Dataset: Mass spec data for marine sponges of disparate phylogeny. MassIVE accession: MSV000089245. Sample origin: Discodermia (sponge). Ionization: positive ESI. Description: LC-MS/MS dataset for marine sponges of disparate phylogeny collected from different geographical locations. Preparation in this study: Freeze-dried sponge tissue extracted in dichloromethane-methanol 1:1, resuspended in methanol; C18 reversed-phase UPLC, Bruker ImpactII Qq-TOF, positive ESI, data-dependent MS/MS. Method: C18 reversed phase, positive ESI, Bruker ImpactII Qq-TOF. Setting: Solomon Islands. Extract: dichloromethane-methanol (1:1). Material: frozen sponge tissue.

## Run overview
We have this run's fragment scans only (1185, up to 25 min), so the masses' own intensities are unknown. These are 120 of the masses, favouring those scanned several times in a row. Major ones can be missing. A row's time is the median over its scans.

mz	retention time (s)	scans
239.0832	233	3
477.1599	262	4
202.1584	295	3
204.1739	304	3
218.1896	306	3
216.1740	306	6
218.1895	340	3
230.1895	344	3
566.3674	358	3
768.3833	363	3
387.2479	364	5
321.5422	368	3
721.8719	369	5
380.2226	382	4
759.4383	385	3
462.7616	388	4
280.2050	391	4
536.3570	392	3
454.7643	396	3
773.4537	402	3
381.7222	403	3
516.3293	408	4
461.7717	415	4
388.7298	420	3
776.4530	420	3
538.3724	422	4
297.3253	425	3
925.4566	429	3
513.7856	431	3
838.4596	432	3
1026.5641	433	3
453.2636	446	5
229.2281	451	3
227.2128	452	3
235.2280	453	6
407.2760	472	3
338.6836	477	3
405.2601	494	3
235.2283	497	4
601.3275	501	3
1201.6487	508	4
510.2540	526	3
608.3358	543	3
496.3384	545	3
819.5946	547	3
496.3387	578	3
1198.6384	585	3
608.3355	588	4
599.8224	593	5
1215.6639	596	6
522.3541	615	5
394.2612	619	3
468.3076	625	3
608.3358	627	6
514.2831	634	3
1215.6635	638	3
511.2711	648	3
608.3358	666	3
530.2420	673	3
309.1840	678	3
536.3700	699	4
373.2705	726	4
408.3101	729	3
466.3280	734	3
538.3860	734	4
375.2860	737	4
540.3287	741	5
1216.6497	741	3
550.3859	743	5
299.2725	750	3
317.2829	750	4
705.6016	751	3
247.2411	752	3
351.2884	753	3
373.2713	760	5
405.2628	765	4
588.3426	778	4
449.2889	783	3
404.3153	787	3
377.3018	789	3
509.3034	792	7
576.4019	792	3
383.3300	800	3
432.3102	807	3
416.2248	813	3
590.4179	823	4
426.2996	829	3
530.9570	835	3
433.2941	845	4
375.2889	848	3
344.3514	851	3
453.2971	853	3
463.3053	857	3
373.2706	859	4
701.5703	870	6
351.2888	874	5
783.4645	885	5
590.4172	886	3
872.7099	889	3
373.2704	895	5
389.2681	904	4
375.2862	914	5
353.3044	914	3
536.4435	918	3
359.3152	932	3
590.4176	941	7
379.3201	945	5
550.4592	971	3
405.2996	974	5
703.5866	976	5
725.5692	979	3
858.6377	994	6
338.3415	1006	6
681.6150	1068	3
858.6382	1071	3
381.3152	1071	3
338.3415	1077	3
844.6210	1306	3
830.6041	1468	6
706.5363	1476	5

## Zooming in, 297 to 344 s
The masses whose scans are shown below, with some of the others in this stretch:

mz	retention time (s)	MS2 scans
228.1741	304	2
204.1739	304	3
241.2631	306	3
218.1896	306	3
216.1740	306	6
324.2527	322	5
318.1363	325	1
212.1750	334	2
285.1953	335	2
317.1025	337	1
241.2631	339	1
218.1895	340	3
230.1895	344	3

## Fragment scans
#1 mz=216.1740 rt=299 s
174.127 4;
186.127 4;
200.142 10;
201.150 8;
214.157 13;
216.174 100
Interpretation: Ion C15H22N+, likely [M+H]+ of C15H21N; structure open. Confidence 0.89.
Peaks:
- 216.174: precursor
- 201.150: C14H19N+•
- 200.142: C14H18N+ (CH4 lost)
- 186.127: C13H16N+ (C2H6 lost)
- 174.127: C12H16N+ (C3H6 lost)
Ranked candidates for C15H21N [M+H]+:
- 6-ethyl-1,2,3,4,7,8,9,10-octahydrophenanthridine, CCc1nc2c(c3c1CCCC3)CCCC2, p=0.35
- Epiguaipyridine, C=C(C)C1CCC(C)c2ccc(C)nc2C1, p=0.04
- none of these, p=0.61

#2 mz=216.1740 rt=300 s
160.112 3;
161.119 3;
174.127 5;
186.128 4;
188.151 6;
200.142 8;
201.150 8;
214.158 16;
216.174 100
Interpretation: Ion C15H22N+, likely [M+H]+ of C15H21N; structure open. Confidence 0.87.
Peaks:
- 216.174: precursor
- 201.150: C14H19N+•
- 200.142: C14H18N+ (CH4 lost)
- 186.128: C13H16N+ (C2H6 lost)
- 174.127: C12H16N+ (C3H6 lost)
- 161.119: C11H15N+•
- 160.112: C11H14N+ (C4H8 lost)

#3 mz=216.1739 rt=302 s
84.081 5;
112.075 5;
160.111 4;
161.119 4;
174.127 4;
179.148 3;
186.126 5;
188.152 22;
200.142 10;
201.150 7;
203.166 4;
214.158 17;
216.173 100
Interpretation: Ion C15H22N+, likely [M+H]+ of C15H21N; structure open.

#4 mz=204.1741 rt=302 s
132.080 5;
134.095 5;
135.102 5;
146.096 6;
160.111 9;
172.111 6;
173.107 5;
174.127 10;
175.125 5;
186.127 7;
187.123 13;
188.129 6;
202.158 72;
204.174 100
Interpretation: Ion formula C14H22N+; adduct and structure open.

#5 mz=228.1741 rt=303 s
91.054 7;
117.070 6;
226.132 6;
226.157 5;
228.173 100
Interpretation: Ion formula C16H22N+; adduct and structure open. Confidence 0.99.
Peaks:
- 228.173: precursor
- 117.070: C9H9+
- 91.054: C7H7+

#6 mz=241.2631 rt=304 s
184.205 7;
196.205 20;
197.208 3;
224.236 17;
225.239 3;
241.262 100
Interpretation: Ion C15H33N2+, likely [M+H]+ of C15H32N2; structure open. Confidence 0.97.
Peaks:
- 241.262: precursor
- 224.236: C15H30N+ (NH3 lost)
- 196.205: C13H26N+ (C2H7N lost)
- 184.205: C12H26N+ (C3H7N lost)
Ranked candidates for C15H32N2 [M+H]+:
- 3-(azacyclotridec-1-yl)propan-1-amine, NCCCN1CCCCCCCCCCCC1, p=0.15
- C=CCCCCCCCCCCNCCCN (in silico), p=0.09
- none of these, p=0.76

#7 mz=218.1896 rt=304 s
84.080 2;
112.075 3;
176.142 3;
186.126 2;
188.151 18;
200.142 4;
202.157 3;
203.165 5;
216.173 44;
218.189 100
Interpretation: Ion C15H24N+, likely [M+H]+ of C15H23N; structure open.

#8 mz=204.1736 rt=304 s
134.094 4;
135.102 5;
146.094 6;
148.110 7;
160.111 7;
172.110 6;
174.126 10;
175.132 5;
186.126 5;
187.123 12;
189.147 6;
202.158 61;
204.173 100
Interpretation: Best ion formula, uncertain: C14H22N+. The call may need more than this one scan.

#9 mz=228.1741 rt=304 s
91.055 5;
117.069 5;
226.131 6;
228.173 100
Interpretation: Best ion formula, uncertain: C16H22N+. Confidence 0.73.
Peaks:
- 228.173: precursor
- 117.069: C9H9+
- 91.055: C7H7+

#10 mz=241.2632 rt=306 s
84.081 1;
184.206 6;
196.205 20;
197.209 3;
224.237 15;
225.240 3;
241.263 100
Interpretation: Ion C15H33N2+, likely [M+H]+ of C15H32N2; structure open. Confidence 0.97.
Peaks:
- 241.263: precursor
- 224.237: C15H30N+ (NH3 lost)
- 196.205: C13H26N+ (C2H7N lost)
- 184.206: C12H26N+ (C3H7N lost)
- 84.081: C5H10N+
Ranked candidates for C15H32N2 [M+H]+:
- 3-(azacyclotridec-1-yl)propan-1-amine, NCCCN1CCCCCCCCCCCC1, p=0.15
- C=CCCCCCCCCCCNCCCN (in silico), p=0.09
- none of these, p=0.76

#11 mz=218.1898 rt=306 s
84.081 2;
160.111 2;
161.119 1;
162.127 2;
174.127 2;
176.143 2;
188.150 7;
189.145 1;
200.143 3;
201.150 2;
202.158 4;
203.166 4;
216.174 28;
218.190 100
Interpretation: Ion C15H24N+, likely [M+H]+ of C15H23N; structure open.

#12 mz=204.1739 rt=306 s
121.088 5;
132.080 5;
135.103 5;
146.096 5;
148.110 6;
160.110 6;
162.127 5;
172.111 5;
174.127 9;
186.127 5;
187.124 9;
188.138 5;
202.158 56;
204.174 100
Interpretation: Ion formula C14H22N+; adduct and structure open.

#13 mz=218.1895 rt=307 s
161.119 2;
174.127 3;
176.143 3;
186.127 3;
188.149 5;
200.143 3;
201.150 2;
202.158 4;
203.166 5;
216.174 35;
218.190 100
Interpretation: Ion C15H24N+, likely [M+H]+ of C15H23N; structure open.

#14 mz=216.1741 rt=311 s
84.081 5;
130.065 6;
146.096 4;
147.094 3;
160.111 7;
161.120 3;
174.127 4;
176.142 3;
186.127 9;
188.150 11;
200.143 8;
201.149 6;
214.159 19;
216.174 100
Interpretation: Ion C15H22N+, likely [M+H]+ of C15H21N; structure open. Confidence 0.86.
Peaks:
- 216.174: precursor
- 200.143: C14H18N+ (CH4 lost)
- 186.127: C13H16N+ (C2H6 lost)
- 176.142: C12H18N+ (C3H4 lost)
- 174.127: C12H16N+ (C3H6 lost)
- 161.120: C11H15N+•
- 160.111: C11H14N+ (C4H8 lost)
- 146.096: C10H12N+ (C5H10 lost)
- 130.065: C9H8N+ (C6H14 lost)
- 84.081: C5H10N+

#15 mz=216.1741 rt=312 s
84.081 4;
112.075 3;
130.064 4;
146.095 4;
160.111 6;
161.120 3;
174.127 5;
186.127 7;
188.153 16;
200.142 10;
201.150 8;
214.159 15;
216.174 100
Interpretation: Ion C15H22N+, likely [M+H]+ of C15H21N; structure open. Confidence 0.87.
Peaks:
- 216.174: precursor
- 201.150: C14H19N+•
- 200.142: C14H18N+ (CH4 lost)
- 186.127: C13H16N+ (C2H6 lost)
- 174.127: C12H16N+ (C3H6 lost)
- 161.120: C11H15N+•
- 160.111: C11H14N+ (C4H8 lost)
- 146.095: C10H12N+ (C5H10 lost)
- 130.064: C9H8N+ (C6H14 lost)
- 84.081: C5H10N+

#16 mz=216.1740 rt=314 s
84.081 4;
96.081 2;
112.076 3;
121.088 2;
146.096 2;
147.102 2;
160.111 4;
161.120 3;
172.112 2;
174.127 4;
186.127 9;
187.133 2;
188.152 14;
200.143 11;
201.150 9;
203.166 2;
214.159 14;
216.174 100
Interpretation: Ion C15H22N+, likely [M+H]+ of C15H21N; structure open. Confidence 0.87.
Peaks:
- 216.174: precursor
- 203.166: C14H21N+•
- 201.150: C14H19N+•
- 200.143: C14H18N+ (CH4 lost)
- 186.127: C13H16N+ (C2H6 lost)
- 174.127: C12H16N+ (C3H6 lost)
- 172.112: C12H14N+ (C3H8 lost)
- 161.120: C11H15N+•
- 160.111: C11H14N+ (C4H8 lost)
- 146.096: C10H12N+ (C5H10 lost)
- 121.088: C8H11N+•
- 96.081: C6H10N+
- 84.081: C5H10N+

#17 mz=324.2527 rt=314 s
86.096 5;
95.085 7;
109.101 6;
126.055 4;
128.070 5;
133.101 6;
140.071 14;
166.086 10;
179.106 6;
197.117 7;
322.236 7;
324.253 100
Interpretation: Ion C19H34NO3+, likely [M+H]+ of C19H33NO3; structure open. Confidence 0.81.
Peaks:
- 324.253: precursor
- 197.117: C11H17O3+
- 179.106: C11H15O2+
- 166.086: C9H12NO2+
- 140.071: C7H10NO2+
- 133.101: C10H13+
- 128.070: C6H10NO2+
- 126.055: C6H8NO2+
- 109.101: C8H13+
- 95.085: C7H11+
- 86.096: C5H12N+
Ranked candidates for C19H33NO3 [M+H]+:
- Melophlin O, CCC(C)CCCCCCCCC(O)=C1C(=O)C(C)N(C)C1=O, p=0.15
- Melophlin C, CCCCCCCC(C)CCCC(O)=C1C(=O)C(C)N(C)C1=O, p=0.15
- Melophlin N, CC(C)CCCCCCCCCC(O)=C1C(=O)C(C)N(C)C1=O, p=0.10
- melophlin B, CCCCCCCCC(C)CCC(O)=C1C(=O)C(C)N(C)C1=O, p=0.09
- none of these, p=0.51

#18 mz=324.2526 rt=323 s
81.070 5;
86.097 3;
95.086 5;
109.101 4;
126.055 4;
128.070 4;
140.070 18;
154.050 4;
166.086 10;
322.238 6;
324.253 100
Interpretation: Ion C19H34NO3+, likely [M+H]+ of C19H33NO3; structure open. Confidence 0.98. Likely class: Pyrrolidines.
Peaks:
- 324.253: precursor
- 166.086: C9H12NO2+
- 154.050: C7H8NO3+
- 140.070: C7H10NO2+
- 128.070: C6H10NO2+
- 126.055: C6H8NO2+
- 109.101: C8H13+
- 95.086: C7H11+
- 86.097: C5H12N+
- 81.070: C6H9+
Ranked candidates for C19H33NO3 [M+H]+:
- Melophlin O, CCC(C)CCCCCCCCC(O)=C1C(=O)C(C)N(C)C1=O, p=0.15
- Melophlin N, CC(C)CCCCCCCCCC(O)=C1C(=O)C(C)N(C)C1=O, p=0.12
- Melophlin C, CCCCCCCC(C)CCCC(O)=C1C(=O)C(C)N(C)C1=O, p=0.09
- melophlin B, CCCCCCCCC(C)CCC(O)=C1C(=O)C(C)N(C)C1=O, p=0.06
- none of these, p=0.58

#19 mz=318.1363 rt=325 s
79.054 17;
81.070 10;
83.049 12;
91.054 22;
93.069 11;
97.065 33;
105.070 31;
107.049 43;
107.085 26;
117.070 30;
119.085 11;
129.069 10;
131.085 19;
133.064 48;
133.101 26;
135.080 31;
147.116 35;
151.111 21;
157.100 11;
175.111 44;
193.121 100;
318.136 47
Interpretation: Best ion formula, uncertain: C14H24NO5S+. Confidence 0.81.
Peaks:
- 318.136: precursor
- 193.121: C12H17O2+
- 175.111: C12H15O+
- 157.100: C12H13+
- 151.111: C10H15O+
- 147.116: C11H15+
- 135.080: C9H11O+
- 133.101: C10H13+
- 133.064: C9H9O+
- 131.085: C10H11+
- 129.069: C10H9+
- 119.085: C9H11+
- 117.070: C9H9+
- 107.085: C8H11+
- 107.049: C7H7O+
- 105.070: C8H9+
- 97.065: C6H9O+
- 93.069: C7H9+
- 91.054: C7H7+
- 83.049: C5H7O+
- 81.070: C6H9+
- 79.054: C6H7+

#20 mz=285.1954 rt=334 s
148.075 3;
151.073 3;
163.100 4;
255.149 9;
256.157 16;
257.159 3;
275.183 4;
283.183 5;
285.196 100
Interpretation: Best ion formula, uncertain: C18H25N2O+. This scan alone may not settle the call. Confidence 0.80.
Peaks:
- 285.196: precursor
- 256.157: C16H20N2O+•
- 255.149: C16H19N2O+ (C2H6 lost)
- 148.075: C9H10NO+

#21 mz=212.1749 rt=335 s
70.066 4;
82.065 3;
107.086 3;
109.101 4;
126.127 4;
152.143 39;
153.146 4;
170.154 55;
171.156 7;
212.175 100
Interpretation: Ion C11H22N3O+, likely [M+H]+ of C11H21N3O; structure open. Confidence 0.80.
Peaks:
- 212.175: precursor
- 170.154: C10H20NO+ (CH2N2 lost)
- 152.143: C10H18N+ (CH4N2O lost)
- 126.127: C8H16N+ (C3H6N2O lost)
- 109.101: C8H13+
- 107.086: C8H11+
- 82.065: C5H8N+

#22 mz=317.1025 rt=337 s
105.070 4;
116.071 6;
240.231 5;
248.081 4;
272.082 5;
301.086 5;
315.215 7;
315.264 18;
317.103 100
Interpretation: Precursor loses CH3NO to 272.082. By mass alone: 116.071 C5H10NO2+, 105.070 C8H9+. No formula scored well. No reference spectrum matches.

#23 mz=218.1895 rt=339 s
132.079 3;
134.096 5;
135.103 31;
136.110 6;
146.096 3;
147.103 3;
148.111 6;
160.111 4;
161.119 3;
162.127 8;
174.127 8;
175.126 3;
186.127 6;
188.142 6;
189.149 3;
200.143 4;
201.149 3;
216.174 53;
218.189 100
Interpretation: Ion C15H24N+, likely [M+H]+ of C15H23N; structure open.

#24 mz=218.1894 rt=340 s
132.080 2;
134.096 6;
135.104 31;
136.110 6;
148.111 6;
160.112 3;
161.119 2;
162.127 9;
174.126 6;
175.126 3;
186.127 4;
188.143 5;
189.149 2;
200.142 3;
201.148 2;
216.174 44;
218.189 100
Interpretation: Ion C15H24N+, likely [M+H]+ of C15H23N; structure open. Confidence 0.99.
Peaks:
- 218.189: precursor
- 188.143: C13H18N+ (C2H6 lost)
- 174.126: C12H16N+ (C3H8 lost)
- 162.127: C11H16N+ (C4H8 lost)
- 160.112: C11H14N+ (C4H10 lost)
- 148.111: C10H14N+ (C5H10 lost)
- 135.104: C9H13N+•
- 134.096: C9H12N+ (C6H12 lost)
- 132.080: C9H10N+ (C6H14 lost)

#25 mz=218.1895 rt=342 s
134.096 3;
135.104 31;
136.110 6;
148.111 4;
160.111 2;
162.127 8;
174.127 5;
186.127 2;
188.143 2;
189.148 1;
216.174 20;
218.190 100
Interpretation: Ion C15H24N+, likely [M+H]+ of C15H23N; structure open. Confidence 0.98.
Peaks:
- 218.190: precursor
- 188.143: C13H18N+ (C2H6 lost)
- 174.127: C12H16N+ (C3H8 lost)
- 162.127: C11H16N+ (C4H8 lost)
- 160.111: C11H14N+ (C4H10 lost)
- 148.111: C10H14N+ (C5H10 lost)
- 135.104: C9H13N+•
- 134.096: C9H12N+ (C6H12 lost)

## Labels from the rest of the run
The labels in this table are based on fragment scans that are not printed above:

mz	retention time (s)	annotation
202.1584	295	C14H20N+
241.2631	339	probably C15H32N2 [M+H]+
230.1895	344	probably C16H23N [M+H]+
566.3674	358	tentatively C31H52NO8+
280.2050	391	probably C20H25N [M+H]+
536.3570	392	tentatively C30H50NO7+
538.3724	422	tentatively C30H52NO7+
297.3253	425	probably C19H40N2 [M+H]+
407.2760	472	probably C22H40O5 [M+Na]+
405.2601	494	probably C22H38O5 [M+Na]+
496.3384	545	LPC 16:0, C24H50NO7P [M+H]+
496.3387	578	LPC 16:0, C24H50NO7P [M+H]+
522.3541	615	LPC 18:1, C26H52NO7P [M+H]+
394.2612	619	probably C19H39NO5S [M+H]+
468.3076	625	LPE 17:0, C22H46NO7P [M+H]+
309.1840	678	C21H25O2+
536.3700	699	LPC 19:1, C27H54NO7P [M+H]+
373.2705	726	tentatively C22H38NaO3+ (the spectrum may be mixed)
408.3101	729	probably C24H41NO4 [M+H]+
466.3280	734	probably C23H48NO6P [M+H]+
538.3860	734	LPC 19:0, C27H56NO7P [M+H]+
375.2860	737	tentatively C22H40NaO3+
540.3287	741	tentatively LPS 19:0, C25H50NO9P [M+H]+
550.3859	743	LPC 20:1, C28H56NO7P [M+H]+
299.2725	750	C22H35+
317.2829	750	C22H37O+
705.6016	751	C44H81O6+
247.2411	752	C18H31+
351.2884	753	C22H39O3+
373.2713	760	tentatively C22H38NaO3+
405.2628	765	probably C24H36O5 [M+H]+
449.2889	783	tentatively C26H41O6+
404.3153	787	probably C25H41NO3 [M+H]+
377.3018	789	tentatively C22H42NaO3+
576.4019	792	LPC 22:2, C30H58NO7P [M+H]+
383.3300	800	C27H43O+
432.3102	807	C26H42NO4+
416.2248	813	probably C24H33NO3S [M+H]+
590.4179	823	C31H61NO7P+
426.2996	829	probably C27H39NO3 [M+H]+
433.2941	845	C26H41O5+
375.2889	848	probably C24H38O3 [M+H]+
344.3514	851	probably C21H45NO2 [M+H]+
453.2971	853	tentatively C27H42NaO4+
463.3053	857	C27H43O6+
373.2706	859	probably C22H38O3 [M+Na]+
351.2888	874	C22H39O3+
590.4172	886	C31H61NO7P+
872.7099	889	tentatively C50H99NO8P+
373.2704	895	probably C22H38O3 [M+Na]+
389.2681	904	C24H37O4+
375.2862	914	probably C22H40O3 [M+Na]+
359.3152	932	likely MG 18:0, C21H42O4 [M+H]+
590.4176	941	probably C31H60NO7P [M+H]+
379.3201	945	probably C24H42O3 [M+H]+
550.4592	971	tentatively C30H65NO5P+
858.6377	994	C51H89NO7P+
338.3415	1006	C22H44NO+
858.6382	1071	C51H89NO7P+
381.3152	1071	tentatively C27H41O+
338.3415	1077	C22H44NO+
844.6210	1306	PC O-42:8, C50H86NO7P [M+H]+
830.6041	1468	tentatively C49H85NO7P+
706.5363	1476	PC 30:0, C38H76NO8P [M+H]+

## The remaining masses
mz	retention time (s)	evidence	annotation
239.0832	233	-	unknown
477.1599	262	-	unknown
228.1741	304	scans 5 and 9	C16H22N+
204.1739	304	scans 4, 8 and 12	probably C14H22N+
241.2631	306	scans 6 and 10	probably C15H32N2 [M+H]+
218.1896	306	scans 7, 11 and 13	probably C15H23N [M+H]+
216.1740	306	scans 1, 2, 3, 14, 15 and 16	probably C15H21N [M+H]+
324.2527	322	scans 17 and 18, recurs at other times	probably C19H33NO3 [M+H]+ (perhaps background, or a peak's tail)
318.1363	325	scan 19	tentatively C14H24NO5S+
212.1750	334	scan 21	probably C11H21N3O [M+H]+
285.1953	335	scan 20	tentatively C18H25N2O+
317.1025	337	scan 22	unknown
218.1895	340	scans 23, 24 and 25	probably C15H23N [M+H]+
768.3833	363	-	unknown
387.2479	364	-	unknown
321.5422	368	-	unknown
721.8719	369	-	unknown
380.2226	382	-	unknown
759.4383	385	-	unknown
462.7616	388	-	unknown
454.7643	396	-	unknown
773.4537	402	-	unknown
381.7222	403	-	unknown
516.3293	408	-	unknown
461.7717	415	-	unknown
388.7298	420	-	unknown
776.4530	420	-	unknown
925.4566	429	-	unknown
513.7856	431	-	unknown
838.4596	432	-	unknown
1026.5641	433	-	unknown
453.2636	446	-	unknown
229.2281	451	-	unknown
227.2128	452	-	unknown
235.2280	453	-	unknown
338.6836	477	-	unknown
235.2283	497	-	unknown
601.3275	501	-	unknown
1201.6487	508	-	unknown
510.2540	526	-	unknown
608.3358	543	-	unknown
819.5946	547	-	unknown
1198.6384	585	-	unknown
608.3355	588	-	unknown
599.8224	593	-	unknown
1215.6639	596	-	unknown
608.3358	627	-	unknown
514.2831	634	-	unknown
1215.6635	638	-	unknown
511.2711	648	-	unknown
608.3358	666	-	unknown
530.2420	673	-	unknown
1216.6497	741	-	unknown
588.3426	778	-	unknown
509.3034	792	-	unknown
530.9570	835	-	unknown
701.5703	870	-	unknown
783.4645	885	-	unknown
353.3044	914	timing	probably [M+H]+ of the molecule that gives 375.2862 (C22H40O3)
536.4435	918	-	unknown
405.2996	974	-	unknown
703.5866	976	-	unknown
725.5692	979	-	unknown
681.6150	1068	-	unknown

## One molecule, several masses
- At 914 s, 2 masses probably come from one molecule, C22H40O3: 375.2862 [M+Na]+ and 353.3044 [M+H]+.